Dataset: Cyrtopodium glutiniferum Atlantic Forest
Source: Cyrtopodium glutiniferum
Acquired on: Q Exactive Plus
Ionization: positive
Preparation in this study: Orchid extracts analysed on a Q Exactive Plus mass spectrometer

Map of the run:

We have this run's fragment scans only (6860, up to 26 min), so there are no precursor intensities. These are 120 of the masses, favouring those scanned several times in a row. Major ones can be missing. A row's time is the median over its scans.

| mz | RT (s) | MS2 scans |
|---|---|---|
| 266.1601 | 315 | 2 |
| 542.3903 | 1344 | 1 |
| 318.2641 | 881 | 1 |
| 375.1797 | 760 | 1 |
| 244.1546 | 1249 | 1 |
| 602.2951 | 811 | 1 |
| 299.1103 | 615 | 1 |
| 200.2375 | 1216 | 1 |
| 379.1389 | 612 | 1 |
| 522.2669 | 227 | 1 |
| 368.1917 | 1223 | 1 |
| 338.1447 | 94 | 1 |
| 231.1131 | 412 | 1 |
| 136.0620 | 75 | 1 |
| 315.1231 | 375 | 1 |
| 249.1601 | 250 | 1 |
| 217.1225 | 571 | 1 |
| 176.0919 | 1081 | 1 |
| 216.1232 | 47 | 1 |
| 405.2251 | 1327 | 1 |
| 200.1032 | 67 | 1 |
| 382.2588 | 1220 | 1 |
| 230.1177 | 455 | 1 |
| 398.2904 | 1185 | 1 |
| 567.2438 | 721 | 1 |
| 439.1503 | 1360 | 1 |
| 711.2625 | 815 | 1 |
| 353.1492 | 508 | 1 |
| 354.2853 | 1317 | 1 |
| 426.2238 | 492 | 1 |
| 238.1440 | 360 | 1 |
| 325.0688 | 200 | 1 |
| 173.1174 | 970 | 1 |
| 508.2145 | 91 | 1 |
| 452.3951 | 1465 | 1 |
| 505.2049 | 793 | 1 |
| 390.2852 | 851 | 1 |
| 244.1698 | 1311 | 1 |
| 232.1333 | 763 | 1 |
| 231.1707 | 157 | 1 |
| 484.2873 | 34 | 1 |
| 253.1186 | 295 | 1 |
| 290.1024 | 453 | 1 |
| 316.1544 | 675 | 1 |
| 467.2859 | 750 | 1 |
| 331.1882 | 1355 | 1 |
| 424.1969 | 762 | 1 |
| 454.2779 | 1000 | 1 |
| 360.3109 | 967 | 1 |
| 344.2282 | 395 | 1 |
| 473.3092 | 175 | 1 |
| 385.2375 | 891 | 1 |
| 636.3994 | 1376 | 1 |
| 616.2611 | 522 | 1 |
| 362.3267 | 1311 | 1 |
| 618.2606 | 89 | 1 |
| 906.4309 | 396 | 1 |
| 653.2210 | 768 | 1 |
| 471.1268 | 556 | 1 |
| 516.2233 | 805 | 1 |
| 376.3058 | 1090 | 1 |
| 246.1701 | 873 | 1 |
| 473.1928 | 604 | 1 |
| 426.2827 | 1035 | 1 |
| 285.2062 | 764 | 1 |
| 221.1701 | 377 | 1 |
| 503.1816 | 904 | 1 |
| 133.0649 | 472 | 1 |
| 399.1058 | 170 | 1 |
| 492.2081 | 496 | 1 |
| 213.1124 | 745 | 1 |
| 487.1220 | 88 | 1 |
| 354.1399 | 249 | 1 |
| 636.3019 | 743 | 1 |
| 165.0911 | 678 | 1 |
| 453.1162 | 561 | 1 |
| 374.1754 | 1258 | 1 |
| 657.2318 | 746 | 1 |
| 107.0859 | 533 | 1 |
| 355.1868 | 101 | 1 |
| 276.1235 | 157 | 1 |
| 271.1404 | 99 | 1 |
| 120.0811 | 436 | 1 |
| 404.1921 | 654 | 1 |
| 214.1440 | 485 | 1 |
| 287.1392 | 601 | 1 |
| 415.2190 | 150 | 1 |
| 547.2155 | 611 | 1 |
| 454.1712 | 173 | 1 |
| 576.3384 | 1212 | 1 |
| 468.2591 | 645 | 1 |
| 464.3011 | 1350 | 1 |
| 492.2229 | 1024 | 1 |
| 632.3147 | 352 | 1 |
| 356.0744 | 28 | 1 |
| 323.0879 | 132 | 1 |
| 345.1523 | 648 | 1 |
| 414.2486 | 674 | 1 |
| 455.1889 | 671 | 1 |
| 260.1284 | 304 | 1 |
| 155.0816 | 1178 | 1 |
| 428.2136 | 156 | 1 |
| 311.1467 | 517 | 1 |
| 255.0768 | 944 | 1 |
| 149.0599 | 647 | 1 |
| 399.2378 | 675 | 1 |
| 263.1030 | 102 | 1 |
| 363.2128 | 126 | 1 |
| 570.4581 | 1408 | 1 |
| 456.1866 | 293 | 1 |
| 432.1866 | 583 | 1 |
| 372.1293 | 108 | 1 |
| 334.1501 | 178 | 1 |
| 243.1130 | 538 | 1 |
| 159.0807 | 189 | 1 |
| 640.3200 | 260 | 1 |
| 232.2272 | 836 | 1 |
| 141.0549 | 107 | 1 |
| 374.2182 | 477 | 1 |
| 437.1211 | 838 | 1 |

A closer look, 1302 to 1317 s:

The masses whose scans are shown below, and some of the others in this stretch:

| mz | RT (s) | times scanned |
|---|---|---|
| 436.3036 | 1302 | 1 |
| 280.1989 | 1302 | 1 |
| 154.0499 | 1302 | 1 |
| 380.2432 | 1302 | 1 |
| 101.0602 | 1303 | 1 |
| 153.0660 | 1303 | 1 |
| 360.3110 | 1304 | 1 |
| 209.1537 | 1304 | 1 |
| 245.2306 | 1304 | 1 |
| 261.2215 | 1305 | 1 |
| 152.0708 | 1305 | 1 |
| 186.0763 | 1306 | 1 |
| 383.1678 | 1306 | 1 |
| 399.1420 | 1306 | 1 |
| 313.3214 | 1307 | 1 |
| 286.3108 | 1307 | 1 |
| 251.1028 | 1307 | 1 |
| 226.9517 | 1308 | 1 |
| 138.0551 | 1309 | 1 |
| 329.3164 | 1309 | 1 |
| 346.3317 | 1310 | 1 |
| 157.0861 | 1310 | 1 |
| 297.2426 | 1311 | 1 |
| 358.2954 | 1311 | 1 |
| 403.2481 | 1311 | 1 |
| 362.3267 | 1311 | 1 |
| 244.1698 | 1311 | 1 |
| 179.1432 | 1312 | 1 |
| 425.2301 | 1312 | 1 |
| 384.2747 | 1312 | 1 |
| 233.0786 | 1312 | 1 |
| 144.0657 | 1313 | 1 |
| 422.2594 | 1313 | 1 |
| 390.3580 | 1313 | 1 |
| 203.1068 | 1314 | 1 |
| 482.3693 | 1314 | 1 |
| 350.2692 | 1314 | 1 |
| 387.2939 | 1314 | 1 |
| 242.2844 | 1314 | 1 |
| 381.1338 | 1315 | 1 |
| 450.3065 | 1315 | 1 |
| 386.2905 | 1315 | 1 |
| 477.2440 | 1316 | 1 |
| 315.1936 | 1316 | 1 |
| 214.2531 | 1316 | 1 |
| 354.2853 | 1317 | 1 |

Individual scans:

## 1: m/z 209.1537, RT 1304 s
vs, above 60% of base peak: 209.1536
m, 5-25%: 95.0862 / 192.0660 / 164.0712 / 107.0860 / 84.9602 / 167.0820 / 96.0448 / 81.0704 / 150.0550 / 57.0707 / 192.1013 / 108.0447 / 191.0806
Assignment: Tentative composition C13H21O2+. Confidence 0.80.
Assigned peaks:
  m/z 209.1536 precursor
  m/z 107.0860 C8H11+
  m/z 95.0862 C7H11+
  m/z 81.0704 C6H9+
  m/z 57.0707 C4H9+

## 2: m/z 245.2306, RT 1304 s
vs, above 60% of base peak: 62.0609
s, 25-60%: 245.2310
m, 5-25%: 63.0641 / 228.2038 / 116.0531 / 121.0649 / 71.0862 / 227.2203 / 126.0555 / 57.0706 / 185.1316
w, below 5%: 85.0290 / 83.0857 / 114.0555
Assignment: [M+H]+ of C14H29NO2; a weak lead is N-lauroylethanolamine, CCCCCCCCCCCC(=O)NCCO or something close to it. The selected precursor is its M+1 isotope peak. Confidence 0.67.

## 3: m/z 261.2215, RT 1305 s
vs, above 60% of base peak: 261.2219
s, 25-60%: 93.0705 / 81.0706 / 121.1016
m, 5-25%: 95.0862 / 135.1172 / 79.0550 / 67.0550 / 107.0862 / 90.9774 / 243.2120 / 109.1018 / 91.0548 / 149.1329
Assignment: Ion formula C18H29O+; adduct and structure open. Confidence 1.00.
Assigned peaks:
  m/z 261.2219 precursor
  m/z 243.2120 C18H27+ (loss of H2O)
  m/z 149.1329 C11H17+
  m/z 135.1172 C10H15+
  m/z 121.1016 C9H13+
  m/z 109.1018 C8H13+
  m/z 107.0862 C8H11+
  m/z 95.0862 C7H11+
  m/z 93.0705 C7H9+
  m/z 91.0548 C7H7+
  m/z 81.0706 C6H9+
  m/z 79.0550 C6H7+
  m/z 67.0550 C5H7+

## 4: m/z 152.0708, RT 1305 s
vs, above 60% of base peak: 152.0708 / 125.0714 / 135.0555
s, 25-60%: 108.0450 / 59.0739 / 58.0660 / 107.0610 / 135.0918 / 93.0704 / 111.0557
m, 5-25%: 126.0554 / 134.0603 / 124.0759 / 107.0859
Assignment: Ion formula C8H10NO2+; adduct and structure open.

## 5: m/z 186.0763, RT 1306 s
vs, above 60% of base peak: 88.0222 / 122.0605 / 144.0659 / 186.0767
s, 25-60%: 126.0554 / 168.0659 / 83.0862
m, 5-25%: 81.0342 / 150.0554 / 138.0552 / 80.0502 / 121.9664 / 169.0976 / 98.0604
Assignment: Ion formula C8H12NO4+; adduct and structure open. Confidence 1.00.
Structure candidates, most likely first:
  0.22 N-Acetyl-D-Mannosamine, CC(=O)NC(C=O)C(O)C(O)C(O)CO as [M+H-2H2O]+
  0.06 2-Acetamidoglucal, CC(=O)NC1=COC(CO)C(O)C1O as [M+H-H2O]+
  0.04 CC(=O)NC1C2OCC(O2)C(O)C1O as [M+H-H2O]+
  0.68 something else
Assigned peaks:
  m/z 186.0767 precursor
  m/z 168.0659 C8H10NO3+ (loss of H2O)
  m/z 150.0554 C8H8NO2+ (loss of 2 H2O)
  m/z 144.0659 C6H10NO3+ (loss of C2H2O)
  m/z 138.0552 C7H8NO2+ (loss of CH4O2)
  m/z 126.0554 C6H8NO2+ (loss of C2H4O2)
  m/z 122.0605 C7H8NO+ (loss of CH2O2 + H2O)
  m/z 98.0604 C5H8NO+ (loss of C3H4O3)
  m/z 83.0862 C6H11+
  m/z 81.0342 C5H5O+
  m/z 80.0502 C5H6N+

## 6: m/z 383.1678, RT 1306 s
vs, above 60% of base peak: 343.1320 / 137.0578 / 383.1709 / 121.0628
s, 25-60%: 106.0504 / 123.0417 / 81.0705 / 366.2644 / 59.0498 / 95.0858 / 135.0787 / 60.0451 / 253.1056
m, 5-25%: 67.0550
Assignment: Tentative composition C17H28NaO8+. This spectrum alone may not be enough to confirm it. Confidence 0.59.
Assigned peaks:
  m/z 383.1709 precursor
  m/z 253.1056 C11H18NaO5+
  m/z 137.0578 C6H10NaO2+
  m/z 135.0787 C7H12NaO+
  m/z 123.0417 C5H8NaO2+
  m/z 121.0628 C6H10NaO+
  m/z 95.0858 C7H11+
  m/z 81.0705 C6H9+
  m/z 67.0550 C5H7+
  m/z 59.0498 C3H7O+

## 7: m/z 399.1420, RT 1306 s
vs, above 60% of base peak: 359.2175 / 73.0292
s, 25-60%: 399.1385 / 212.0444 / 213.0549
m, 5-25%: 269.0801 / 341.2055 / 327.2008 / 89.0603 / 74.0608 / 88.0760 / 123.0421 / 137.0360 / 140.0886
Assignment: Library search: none. Formula: undetermined. Low-mass fragments fit 89.0603 C4H9O2+, 88.0760 C4H10NO+, 74.0608 C3H8NO+, 73.0292 C3H5O2+.

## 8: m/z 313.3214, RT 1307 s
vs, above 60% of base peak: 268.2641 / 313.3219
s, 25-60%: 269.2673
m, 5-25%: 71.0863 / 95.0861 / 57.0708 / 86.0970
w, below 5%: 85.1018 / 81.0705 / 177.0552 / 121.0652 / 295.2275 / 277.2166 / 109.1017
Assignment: Likely N-[3-(dimethylamino)propyl]tetradecanamide, CCCCCCCCCCCCCC(=O)NCCCN(C)C or a close isomer (C19H40N2O, [M+H]+). Confidence 0.77. Class: Fatty Acyls.
Assigned peaks:
  m/z 313.3219 precursor
  m/z 268.2641 C17H34NO+ (loss of C2H7N)
  m/z 95.0861 C7H11+
  m/z 86.0970 C5H12N+
  m/z 85.1018 C6H13+
  m/z 81.0705 C6H9+
  m/z 71.0863 C5H11+
  m/z 57.0708 C4H9+

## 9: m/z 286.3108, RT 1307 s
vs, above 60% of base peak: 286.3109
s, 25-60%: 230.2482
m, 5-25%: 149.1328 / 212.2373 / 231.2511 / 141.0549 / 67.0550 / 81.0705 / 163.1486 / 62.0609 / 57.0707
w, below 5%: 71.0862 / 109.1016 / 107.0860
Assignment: Ion formula C18H40NO+; adduct and structure open. Confidence 0.99.
Assigned peaks:
  m/z 286.3109 precursor
  m/z 230.2482 C14H32NO+ (loss of C4H8)
  m/z 212.2373 C14H30N+ (loss of C4H10O)
  m/z 109.1016 C8H13+
  m/z 81.0705 C6H9+
  m/z 71.0862 C5H11+
  m/z 67.0550 C5H7+
  m/z 62.0609 C2H8NO+
  m/z 57.0707 C4H9+

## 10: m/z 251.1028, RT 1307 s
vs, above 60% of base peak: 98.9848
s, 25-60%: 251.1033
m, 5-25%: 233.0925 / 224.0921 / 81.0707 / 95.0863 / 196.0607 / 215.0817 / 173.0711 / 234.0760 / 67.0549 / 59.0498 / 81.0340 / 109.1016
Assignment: Tentative composition C12H15N2O4+.

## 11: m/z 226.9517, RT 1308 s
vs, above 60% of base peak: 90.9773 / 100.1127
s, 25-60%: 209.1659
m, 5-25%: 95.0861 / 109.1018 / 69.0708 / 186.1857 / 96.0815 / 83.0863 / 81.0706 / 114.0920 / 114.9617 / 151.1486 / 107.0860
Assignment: Reads as salt cluster ion. Confidence 0.97.

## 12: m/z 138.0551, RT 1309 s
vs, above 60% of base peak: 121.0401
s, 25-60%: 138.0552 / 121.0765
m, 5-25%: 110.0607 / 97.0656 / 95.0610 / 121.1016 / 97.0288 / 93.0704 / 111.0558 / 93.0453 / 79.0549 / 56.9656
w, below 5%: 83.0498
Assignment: Tentative composition C7H8NO2+. This scan alone may not settle the call. Much of the strong signal is not assigned to this ion.

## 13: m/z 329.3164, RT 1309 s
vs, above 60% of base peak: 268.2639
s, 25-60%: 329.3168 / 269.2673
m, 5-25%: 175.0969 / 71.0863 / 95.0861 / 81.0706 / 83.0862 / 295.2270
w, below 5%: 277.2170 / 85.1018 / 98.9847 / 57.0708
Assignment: [M+H]+ of C19H40N2O2; a weak lead is N,N-dimethyl-3-(tetradecanoylamino)propan-1-amine oxide, CCCCCCCCCCCCCC(=O)NCCC[N+](C)(C)[O-] or something close to it. Confidence 0.69.
Assigned peaks:
  m/z 329.3168 precursor
  m/z 268.2639 C17H34NO+ (loss of C2H7NO)
  m/z 95.0861 C7H11+
  m/z 83.0862 C6H11+
  m/z 81.0706 C6H9+
  m/z 71.0863 C5H11+

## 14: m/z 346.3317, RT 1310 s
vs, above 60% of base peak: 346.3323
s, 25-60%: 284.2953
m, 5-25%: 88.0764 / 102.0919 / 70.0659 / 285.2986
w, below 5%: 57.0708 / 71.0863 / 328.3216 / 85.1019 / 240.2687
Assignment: [M+H]+ of C20H43NO3; a weak lead is 2-[2-(2-hydroxyethoxy)ethyl-tetradecylamino]ethanol, CCCCCCCCCCCCCCN(CCO)CCOCCO or something close to it. Confidence 0.54.
Assigned peaks:
  m/z 346.3323 precursor
  m/z 328.3216 C20H42NO2+ (loss of H2O)
  m/z 284.2953 C18H38NO+ (loss of C2H6O2)
  m/z 102.0919 C5H12NO+
  m/z 88.0764 C4H10NO+
  m/z 71.0863 C5H11+
  m/z 70.0659 C4H8N+
  m/z 57.0708 C4H9+

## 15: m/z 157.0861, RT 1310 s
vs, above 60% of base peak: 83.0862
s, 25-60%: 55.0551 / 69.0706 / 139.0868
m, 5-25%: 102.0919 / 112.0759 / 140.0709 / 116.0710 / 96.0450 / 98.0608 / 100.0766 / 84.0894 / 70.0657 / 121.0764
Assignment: Likely formula C8H12O3 ([M+H]+, ion C8H13O3+). Confidence 0.74.
Assigned peaks:
  m/z 83.0862 C6H11+ (loss of C2H2O3)
  m/z 69.0706 C5H9+ (loss of C3H4O3)
  m/z 55.0551 C4H7+

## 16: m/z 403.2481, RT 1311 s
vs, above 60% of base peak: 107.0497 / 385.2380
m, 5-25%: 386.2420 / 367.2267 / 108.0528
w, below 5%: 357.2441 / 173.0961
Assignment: Ion formula C24H35O5+; adduct and structure open. Confidence 0.99.
Assigned peaks:
  m/z 385.2380 C24H33O4+ (loss of H2O)
  m/z 107.0497 C7H7O+

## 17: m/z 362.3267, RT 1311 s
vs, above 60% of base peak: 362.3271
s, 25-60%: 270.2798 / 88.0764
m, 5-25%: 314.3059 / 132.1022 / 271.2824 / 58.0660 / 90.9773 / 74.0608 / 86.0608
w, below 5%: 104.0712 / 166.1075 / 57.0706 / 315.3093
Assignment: Ion formula C20H44NO4+; adduct and structure open. Confidence 0.97.
Assigned peaks:
  m/z 362.3271 precursor
  m/z 314.3059 C19H40NO2+ (loss of CH4O2)
  m/z 270.2798 C17H36NO+ (loss of C3H8O3)
  m/z 166.1075 C6H16NO4+
  m/z 132.1022 C6H14NO2+
  m/z 104.0712 C4H10NO2+
  m/z 88.0764 C4H10NO+
  m/z 86.0608 C4H8NO+
  m/z 74.0608 C3H8NO+
  m/z 58.0660 C3H8N+
  m/z 57.0706 C4H9+

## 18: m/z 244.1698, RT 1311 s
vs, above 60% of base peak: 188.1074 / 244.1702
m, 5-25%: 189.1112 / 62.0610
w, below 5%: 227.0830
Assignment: Ion formula C16H22NO+; adduct and structure open. Confidence 1.00.
Assigned peaks:
  m/z 244.1702 precursor
  m/z 188.1074 C12H14NO+ (loss of C4H8)
  m/z 62.0610 C2H8NO+

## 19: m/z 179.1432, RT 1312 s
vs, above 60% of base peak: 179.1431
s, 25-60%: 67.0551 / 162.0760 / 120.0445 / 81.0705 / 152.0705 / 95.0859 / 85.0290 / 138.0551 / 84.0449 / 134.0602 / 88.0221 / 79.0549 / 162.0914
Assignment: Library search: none. Formula: undetermined. Low-mass fragments fit 95.0859 C7H11+, 81.0705 C6H9+, 79.0549 C6H7+.

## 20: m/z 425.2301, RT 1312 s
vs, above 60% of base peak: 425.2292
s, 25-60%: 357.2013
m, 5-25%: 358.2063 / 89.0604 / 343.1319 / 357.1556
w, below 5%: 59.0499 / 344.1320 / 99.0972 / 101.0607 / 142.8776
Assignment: Ion formula C24H34NaO5+; adduct and structure open. This ion alone may not settle the call.

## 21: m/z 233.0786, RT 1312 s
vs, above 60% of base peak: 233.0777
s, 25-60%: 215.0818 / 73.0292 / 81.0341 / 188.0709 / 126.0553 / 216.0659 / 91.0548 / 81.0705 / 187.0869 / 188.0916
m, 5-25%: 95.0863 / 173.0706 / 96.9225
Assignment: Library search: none. Formula: undetermined. Low-mass fragments fit 126.0553 C6H8NO2+, 95.0863 C7H11+, 91.0548 C7H7+, 81.0705 C6H9+, 81.0341 C5H5O+, 73.0292 C3H5O2+.

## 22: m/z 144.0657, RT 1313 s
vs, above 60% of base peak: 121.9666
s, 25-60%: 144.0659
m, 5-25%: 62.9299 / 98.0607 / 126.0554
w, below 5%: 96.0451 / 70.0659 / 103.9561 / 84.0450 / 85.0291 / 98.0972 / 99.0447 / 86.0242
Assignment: Ion formula C6H10NO3+; adduct and structure open. This scan alone may not settle the call. Much of the strong signal is not assigned to this ion.

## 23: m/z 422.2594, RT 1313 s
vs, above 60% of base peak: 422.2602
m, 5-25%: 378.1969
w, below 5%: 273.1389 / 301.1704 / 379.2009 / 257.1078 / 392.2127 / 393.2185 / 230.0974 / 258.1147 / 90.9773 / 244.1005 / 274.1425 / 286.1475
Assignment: Likely formula C29H31N3 ([M+H]+, ion C29H32N3+). Confidence 0.81.
Structure candidates, most likely first:
  0.45 CCN=C1C=CC(=C(c2ccc(NCC)cc2)c2ccc(NCC)cc2)c2ccccc21 as [M+H]+
  0.21 victoria blue R, CCNc1ccc(C(=C2C=CC(=[N+](C)C)C=C2)c2ccc(N(C)C)cc2)c2ccccc12 as [M+H]+
  0.34 something else
Assigned peaks:
  m/z 422.2602 precursor
  m/z 392.2127 C27H26N3+ (loss of C2H6)
  m/z 378.1969 C26H24N3+ (loss of C3H8)
  m/z 301.1704 C21H21N2+
  m/z 273.1389 C19H17N2+
  m/z 257.1078 C18H13N2+
  m/z 230.0974 C17H12N+

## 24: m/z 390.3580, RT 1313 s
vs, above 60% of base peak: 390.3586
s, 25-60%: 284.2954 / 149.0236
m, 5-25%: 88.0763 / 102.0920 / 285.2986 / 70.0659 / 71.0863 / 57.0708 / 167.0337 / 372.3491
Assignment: Likely formula C22H47NO4 ([M+H]+, ion C22H48NO4+). Confidence 0.82.
Structure candidates for C22H47NO4 [M+H]+, most likely first:
  0.53 CCCCCCCCCCCCCCN(CCOCCO)CCOCCO
  0.47 something else
Assigned peaks:
  m/z 390.3586 precursor
  m/z 372.3491 C22H46NO3+ (loss of H2O)
  m/z 284.2954 C18H38NO+
  m/z 102.0920 C5H12NO+
  m/z 88.0763 C4H10NO+
  m/z 71.0863 C5H11+
  m/z 70.0659 C4H8N+
  m/z 57.0708 C4H9+

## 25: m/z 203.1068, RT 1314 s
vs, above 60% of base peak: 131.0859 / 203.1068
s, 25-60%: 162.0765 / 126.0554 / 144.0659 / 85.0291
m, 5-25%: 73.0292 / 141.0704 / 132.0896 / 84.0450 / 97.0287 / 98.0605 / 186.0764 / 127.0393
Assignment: Tentative composition C13H15O2+. This spectrum alone may not be enough to confirm it. Confidence 0.84.
Assigned peaks:
  m/z 203.1068 precursor
  m/z 141.0704 C11H9+ (loss of C2H6O2)
  m/z 131.0859 C10H11+ (loss of C3H4O2)
  m/z 97.0287 C5H5O2+
  m/z 85.0291 C4H5O2+
  m/z 73.0292 C3H5O2+

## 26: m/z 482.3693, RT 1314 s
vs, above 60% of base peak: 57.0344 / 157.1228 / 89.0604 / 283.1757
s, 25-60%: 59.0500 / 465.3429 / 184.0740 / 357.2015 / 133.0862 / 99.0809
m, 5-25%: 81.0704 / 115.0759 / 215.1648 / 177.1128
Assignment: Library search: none. Formula: undetermined. Low-mass fragments fit 157.1228 C9H17O2+, 133.0862 C6H13O3+, 115.0759 C6H11O2+, 99.0809 C6H11O+, 89.0604 C4H9O2+, 81.0704 C6H9+.

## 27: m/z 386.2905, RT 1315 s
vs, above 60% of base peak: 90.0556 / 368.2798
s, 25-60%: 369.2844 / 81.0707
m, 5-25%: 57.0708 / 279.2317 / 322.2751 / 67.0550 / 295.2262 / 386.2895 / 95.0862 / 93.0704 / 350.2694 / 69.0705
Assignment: A weak lead: FA 18:1;O2 amide of alanine, C21H39NO5, [M+H]+. Confidence 0.58.
Assigned peaks:
  m/z 386.2895 precursor
  m/z 350.2694 C21H36NO3+ (loss of 2 H2O)
  m/z 322.2751 C20H36NO2+ (loss of CH2O2 + H2O)
  m/z 95.0862 C7H11+
  m/z 93.0704 C7H9+
  m/z 90.0556 C3H8NO2+
  m/z 81.0707 C6H9+
  m/z 69.0705 C5H9+
  m/z 67.0550 C5H7+
  m/z 57.0708 C4H9+

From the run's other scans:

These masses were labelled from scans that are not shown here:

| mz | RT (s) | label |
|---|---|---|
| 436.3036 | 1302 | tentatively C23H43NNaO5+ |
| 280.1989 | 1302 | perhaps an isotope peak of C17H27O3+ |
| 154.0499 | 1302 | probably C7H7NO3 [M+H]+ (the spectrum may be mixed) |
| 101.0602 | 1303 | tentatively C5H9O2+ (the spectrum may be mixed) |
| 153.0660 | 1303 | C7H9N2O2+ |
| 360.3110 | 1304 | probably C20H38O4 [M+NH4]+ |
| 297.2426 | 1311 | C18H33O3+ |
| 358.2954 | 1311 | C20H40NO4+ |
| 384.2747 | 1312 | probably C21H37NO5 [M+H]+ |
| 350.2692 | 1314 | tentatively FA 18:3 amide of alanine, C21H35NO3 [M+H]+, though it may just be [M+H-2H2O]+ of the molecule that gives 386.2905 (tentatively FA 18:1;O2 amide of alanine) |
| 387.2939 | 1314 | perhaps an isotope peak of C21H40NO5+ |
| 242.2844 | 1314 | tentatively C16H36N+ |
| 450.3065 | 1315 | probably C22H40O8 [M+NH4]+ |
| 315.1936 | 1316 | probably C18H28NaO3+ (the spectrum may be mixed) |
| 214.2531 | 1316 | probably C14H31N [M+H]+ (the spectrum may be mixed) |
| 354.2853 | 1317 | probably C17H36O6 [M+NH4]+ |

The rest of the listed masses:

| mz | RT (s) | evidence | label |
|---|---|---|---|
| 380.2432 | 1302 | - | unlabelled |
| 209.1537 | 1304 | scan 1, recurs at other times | tentatively C13H21O2+ (perhaps background, or a peak's tail) |
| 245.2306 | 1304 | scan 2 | perhaps an isotope peak of C14H30NO2+ |
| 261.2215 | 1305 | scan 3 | C18H29O+ |
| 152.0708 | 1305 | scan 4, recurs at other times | probably C8H10NO2+ (perhaps background, or a peak's tail) |
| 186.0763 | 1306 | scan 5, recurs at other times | C8H12NO4+ (perhaps background, or a peak's tail) |
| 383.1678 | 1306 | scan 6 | tentatively C17H28NaO8+ |
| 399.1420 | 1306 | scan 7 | unlabelled |
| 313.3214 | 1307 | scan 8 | likely N-[3-(dimethylamino)propyl]tetradecanamide or an isomer, C19H40N2O [M+H]+, usually a lab contaminant |
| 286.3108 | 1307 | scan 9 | C18H40NO+ |
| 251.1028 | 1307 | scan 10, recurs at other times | tentatively C12H15N2O4+ (perhaps background, or a peak's tail) |
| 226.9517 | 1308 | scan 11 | probably a salt cluster ion |
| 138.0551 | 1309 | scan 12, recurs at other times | tentatively C7H8NO2+ (the spectrum may be mixed) (perhaps background, or a peak's tail) |
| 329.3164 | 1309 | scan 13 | tentatively N,N-dimethyl-3-(tetradecanoylamino)propan-1-amine oxide or an isomer, C19H40N2O2 [M+H]+, usually a lab contaminant |
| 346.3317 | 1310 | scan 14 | tentatively 2-[2-(2-hydroxyethoxy)ethyl-tetradecylamino]ethanol or an isomer, C20H43NO3 [M+H]+, usually a lab contaminant |
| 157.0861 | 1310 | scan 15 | probably C8H12O3 [M+H]+ |
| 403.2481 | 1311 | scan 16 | C24H35O5+ |
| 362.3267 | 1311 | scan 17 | C20H44NO4+ |
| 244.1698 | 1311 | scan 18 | C16H22NO+ |
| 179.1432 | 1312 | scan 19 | unlabelled |
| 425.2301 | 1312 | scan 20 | probably C24H34NaO5+ |
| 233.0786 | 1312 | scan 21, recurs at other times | unlabelled (perhaps background, or a peak's tail) |
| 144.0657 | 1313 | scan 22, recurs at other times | probably C6H10NO3+ (the spectrum may be mixed) (perhaps background, or a peak's tail) |
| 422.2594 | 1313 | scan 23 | probably C29H31N3 [M+H]+ |
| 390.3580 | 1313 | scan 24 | probably C22H47NO4 [M+H]+ |
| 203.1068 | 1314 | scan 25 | tentatively C13H15O2+ |
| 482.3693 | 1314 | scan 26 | unlabelled |
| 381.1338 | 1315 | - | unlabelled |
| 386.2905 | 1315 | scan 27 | tentatively FA 18:1;O2 amide of alanine, C21H39NO5 [M+H]+ |
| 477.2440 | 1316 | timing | probably [M+2Na-H]+ of the molecule that gives 450.3065 (C22H40O8) |

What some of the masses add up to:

- At 1315 s, 2 masses probably come from one molecule, C22H40O8: 450.3065 [M+NH4]+ and 477.2440 [M+2Na-H]+.